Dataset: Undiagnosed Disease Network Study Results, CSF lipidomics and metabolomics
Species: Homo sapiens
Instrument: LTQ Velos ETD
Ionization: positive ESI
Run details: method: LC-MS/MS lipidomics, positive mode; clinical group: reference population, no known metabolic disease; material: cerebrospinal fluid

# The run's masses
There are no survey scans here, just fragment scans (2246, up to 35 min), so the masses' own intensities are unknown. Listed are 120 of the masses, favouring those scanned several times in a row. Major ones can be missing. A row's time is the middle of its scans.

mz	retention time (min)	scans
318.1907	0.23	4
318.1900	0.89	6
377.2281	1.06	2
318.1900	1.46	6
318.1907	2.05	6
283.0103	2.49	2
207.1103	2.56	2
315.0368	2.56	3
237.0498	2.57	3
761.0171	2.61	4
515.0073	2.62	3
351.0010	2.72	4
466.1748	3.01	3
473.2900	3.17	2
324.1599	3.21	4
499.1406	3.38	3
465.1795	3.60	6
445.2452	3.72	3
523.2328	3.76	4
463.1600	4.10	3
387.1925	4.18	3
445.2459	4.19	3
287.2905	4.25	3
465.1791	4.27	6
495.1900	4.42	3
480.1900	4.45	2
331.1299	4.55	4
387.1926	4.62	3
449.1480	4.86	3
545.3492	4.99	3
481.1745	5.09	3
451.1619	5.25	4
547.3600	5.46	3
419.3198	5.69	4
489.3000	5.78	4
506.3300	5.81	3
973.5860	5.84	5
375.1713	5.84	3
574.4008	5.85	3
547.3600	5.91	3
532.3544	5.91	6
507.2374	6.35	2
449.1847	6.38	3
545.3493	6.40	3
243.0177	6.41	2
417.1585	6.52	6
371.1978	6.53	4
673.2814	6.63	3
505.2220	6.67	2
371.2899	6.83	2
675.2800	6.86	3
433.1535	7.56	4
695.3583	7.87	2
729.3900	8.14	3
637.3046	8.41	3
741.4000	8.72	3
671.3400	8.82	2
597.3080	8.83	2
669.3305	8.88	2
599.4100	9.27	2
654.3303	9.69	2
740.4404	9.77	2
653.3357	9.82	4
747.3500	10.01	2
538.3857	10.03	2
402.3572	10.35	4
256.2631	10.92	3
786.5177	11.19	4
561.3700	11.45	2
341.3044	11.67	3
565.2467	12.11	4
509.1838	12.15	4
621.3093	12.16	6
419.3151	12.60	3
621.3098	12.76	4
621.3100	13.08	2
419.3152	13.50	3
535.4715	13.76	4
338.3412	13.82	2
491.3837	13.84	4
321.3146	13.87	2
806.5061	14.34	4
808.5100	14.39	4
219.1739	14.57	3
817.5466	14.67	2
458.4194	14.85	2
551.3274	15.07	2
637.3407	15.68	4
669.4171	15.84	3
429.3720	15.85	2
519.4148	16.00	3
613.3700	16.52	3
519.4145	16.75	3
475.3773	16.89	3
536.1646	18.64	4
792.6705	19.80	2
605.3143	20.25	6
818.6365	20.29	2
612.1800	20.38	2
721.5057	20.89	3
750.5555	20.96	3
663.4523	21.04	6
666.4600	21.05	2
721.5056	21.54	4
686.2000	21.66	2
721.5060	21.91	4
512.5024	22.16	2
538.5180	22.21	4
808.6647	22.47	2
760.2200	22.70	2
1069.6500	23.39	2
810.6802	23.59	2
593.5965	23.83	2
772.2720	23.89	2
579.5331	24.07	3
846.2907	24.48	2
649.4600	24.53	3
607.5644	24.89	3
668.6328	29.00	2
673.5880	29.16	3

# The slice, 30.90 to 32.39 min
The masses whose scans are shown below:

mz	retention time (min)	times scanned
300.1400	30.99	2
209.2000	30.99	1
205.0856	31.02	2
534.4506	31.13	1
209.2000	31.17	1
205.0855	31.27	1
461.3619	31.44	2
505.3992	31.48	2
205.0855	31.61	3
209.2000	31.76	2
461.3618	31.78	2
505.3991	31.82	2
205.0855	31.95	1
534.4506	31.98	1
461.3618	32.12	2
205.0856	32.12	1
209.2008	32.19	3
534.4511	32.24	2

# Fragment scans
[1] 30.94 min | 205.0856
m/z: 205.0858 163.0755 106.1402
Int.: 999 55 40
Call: Neutral losses: C2H2O to 163.0755. Ion formula probably C12H13O3+. This scan alone may not settle the call. Estimated probability 0.80.

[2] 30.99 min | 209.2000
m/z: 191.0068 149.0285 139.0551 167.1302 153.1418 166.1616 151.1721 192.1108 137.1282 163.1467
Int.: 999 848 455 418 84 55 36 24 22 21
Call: Reads as siloxane background ion. This scan alone may not settle the call. Estimated probability 0.92.

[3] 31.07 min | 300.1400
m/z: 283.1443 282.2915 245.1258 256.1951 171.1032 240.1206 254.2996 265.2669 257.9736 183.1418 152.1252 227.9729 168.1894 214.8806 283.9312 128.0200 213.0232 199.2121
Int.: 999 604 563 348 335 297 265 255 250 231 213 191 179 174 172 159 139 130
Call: Neutral losses: C2H4O2 to 240.1206.

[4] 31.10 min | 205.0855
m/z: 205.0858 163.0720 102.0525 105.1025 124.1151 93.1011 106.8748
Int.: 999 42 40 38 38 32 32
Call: Ion formula probably C12H13O3+. This scan alone may not settle the call.

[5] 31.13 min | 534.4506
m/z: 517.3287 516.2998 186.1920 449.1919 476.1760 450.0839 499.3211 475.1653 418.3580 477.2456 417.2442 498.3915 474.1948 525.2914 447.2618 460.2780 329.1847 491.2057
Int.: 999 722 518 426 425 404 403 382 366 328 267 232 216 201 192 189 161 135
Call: Ion formula probably C33H60NO4+. This scan alone may not settle the call.

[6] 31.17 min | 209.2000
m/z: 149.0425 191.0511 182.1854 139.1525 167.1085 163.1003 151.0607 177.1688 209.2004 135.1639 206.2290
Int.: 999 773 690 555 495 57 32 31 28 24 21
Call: Reads as siloxane background ion. This scan alone may not settle the call. Estimated probability 0.93.

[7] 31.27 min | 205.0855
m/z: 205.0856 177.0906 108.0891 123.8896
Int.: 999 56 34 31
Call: Neutral losses: CO to 177.0906. Ion formula probably C12H13O3+.

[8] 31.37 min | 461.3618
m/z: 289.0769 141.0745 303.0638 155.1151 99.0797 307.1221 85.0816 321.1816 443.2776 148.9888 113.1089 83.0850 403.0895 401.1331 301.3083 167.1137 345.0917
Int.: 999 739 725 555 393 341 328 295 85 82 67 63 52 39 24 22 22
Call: Ion formula probably C29H49O4+. This ion alone may not settle the call. Much of the strong signal is not assigned to this ion.

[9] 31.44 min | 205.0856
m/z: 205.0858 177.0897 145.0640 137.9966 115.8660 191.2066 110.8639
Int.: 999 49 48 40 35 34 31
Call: Neutral losses: CO to 177.0897, C2H4O2 to 145.0640. Ion formula probably C12H13O3+.

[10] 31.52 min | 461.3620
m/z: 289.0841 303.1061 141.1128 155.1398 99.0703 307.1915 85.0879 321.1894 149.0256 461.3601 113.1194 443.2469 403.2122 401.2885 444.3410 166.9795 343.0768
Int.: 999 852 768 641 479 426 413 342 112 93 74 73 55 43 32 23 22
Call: Ion formula probably C29H49O4+. This ion alone may not settle the call. Much of the strong signal is not assigned to this ion.

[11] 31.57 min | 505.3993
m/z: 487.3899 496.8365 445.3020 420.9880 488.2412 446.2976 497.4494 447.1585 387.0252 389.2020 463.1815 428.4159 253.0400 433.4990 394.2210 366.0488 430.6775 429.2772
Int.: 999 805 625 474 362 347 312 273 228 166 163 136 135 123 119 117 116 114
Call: Neutral losses: H2O to 487.3899. Ion formula probably C30H53N2O4+. Much of the strong signal is not assigned to this ion.

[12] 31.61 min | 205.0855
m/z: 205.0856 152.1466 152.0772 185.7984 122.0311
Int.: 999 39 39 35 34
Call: Ion formula probably C12H13O3+. This scan alone may not settle the call.

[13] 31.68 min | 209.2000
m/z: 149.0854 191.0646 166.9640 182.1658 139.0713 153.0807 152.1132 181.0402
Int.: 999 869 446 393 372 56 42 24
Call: Ion formula probably C13H25N2+. This scan alone may not settle the call. Much of the strong signal is not assigned to this ion.

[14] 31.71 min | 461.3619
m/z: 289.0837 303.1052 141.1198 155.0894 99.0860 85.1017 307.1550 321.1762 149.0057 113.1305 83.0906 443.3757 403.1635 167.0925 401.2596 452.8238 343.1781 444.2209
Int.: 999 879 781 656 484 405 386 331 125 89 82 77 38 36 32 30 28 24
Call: Ion formula probably C29H49O4+. This ion alone may not settle the call. Much of the strong signal is not assigned to this ion.

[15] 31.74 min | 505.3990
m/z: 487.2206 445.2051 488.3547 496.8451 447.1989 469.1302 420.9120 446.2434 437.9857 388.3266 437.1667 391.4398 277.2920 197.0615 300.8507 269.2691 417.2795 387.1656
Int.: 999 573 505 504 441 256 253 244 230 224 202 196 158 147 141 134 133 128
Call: Ion formula probably C30H53N2O4+. This scan alone may not settle the call. Much of the strong signal is not assigned to this ion.

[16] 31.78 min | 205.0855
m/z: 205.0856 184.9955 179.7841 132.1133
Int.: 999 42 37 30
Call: Ion formula probably C12H13O3+. This scan alone may not settle the call.

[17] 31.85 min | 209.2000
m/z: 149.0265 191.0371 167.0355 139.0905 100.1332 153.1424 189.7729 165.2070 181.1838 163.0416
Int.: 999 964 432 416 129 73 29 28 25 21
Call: Ion formula probably C13H25N2+. This scan alone may not settle the call. Much of the strong signal is not assigned to this ion.

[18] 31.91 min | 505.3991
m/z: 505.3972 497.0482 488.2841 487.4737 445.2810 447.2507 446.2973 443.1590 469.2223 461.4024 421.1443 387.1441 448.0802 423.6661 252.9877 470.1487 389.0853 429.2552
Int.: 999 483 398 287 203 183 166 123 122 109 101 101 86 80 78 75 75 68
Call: Ion formula probably C30H53N2O4+. This scan alone may not settle the call. Much of the strong signal is not assigned to this ion.

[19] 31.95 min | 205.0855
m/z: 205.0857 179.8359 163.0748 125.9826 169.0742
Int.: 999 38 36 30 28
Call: Neutral losses: C2H2O to 163.0748. Ion formula probably C12H13O3+. This scan alone may not settle the call.

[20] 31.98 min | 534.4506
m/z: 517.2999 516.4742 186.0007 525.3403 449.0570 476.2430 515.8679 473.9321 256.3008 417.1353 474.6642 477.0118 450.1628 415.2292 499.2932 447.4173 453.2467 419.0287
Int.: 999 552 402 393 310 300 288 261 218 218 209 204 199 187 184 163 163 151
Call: Ion formula probably C33H60NO4+. This scan alone may not settle the call.

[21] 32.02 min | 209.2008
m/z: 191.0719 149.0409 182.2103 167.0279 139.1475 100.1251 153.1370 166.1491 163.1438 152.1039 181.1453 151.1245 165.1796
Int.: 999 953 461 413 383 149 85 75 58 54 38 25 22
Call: Ion formula probably C13H25N2+. This scan alone may not settle the call. Much of the strong signal is not assigned to this ion.

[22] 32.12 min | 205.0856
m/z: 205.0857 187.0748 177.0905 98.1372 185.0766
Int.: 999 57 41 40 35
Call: Neutral losses: H2O to 187.0748, CO to 177.0905. Assigned ions: 187.0748 C12H11O2+, 177.0905 C11H13O2+. C12H13O3+; most likely C12H12O3 as [M+H]+. No structure assigned. Estimated probability 0.72.
Possible structures for C12H12O3 [M+H]+ (probability):
5-hydroxy-2,2-dimethylchromene-6-carbaldehyde, CC1(C)C=Cc2c(ccc(C=O)c2O)O1, p=10%
something else, p=90%

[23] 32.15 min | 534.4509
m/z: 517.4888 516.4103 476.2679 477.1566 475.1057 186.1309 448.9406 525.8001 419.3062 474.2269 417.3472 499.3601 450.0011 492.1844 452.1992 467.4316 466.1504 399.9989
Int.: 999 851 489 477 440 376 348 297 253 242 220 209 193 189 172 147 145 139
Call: Ion formula probably C33H60NO4+.

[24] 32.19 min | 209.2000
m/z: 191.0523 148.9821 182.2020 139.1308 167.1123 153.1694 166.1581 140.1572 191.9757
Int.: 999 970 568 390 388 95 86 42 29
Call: Ion formula probably C13H25N2+. This scan alone may not settle the call. Much of the strong signal is not assigned to this ion.

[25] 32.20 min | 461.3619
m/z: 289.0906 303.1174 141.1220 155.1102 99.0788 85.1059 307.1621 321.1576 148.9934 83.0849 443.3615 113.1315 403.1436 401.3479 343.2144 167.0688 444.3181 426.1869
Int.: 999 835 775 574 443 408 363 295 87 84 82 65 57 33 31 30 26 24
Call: Ion formula probably C29H49O4+. This ion alone may not settle the call. Much of the strong signal is not assigned to this ion.

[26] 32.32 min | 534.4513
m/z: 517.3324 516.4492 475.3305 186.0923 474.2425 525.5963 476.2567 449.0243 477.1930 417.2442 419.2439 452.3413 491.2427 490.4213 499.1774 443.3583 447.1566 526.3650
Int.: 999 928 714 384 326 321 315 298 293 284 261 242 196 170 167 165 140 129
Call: Ion formula probably C33H60NO4+. This scan alone may not settle the call.

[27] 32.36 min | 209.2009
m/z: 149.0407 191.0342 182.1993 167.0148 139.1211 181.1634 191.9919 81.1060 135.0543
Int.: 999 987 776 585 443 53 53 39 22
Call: Ion formula probably C13H25N2+. This scan alone may not settle the call. Much of the strong signal is not assigned to this ion.

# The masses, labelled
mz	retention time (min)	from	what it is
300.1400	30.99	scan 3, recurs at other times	no label (perhaps background, or a peak's tail)
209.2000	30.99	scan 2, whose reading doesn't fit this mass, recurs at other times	no label (perhaps background, or a peak's tail)
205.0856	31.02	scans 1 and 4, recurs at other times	tentatively C12H13O3+ (perhaps background, or a peak's tail)
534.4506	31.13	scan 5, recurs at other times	tentatively C33H60NO4+ (perhaps background, or a peak's tail)
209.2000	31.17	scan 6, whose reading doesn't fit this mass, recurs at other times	no label (perhaps background, or a peak's tail)
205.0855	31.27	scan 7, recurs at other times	tentatively C12H13O3+ (perhaps background, or a peak's tail)
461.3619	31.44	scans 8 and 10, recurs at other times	tentatively C29H49O4+ (the spectrum may be mixed) (perhaps background, or a peak's tail)
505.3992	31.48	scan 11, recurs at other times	tentatively C30H53N2O4+ (the spectrum may be mixed) (perhaps background, or a peak's tail)
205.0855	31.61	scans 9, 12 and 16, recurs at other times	tentatively C12H13O3+ (perhaps background, or a peak's tail)
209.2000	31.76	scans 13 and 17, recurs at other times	tentatively C13H25N2+ (the spectrum may be mixed) (perhaps background, or a peak's tail)
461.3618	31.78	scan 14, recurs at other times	tentatively C29H49O4+ (the spectrum may be mixed) (perhaps background, or a peak's tail)
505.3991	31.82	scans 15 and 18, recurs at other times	tentatively C30H53N2O4+ (the spectrum may be mixed) (perhaps background, or a peak's tail)
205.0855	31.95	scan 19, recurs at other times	tentatively C12H13O3+ (perhaps background, or a peak's tail)
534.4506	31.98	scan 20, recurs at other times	tentatively C33H60NO4+ (perhaps background, or a peak's tail)
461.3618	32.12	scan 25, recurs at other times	tentatively C29H49O4+ (the spectrum may be mixed) (perhaps background, or a peak's tail)
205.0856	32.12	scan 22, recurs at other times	probably C12H12O3 [M+H]+ (perhaps background, or a peak's tail)
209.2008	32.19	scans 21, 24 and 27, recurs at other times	tentatively C13H25N2+ (the spectrum may be mixed) (perhaps background, or a peak's tail)
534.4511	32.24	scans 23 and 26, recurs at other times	tentatively C33H60NO4+ (perhaps background, or a peak's tail)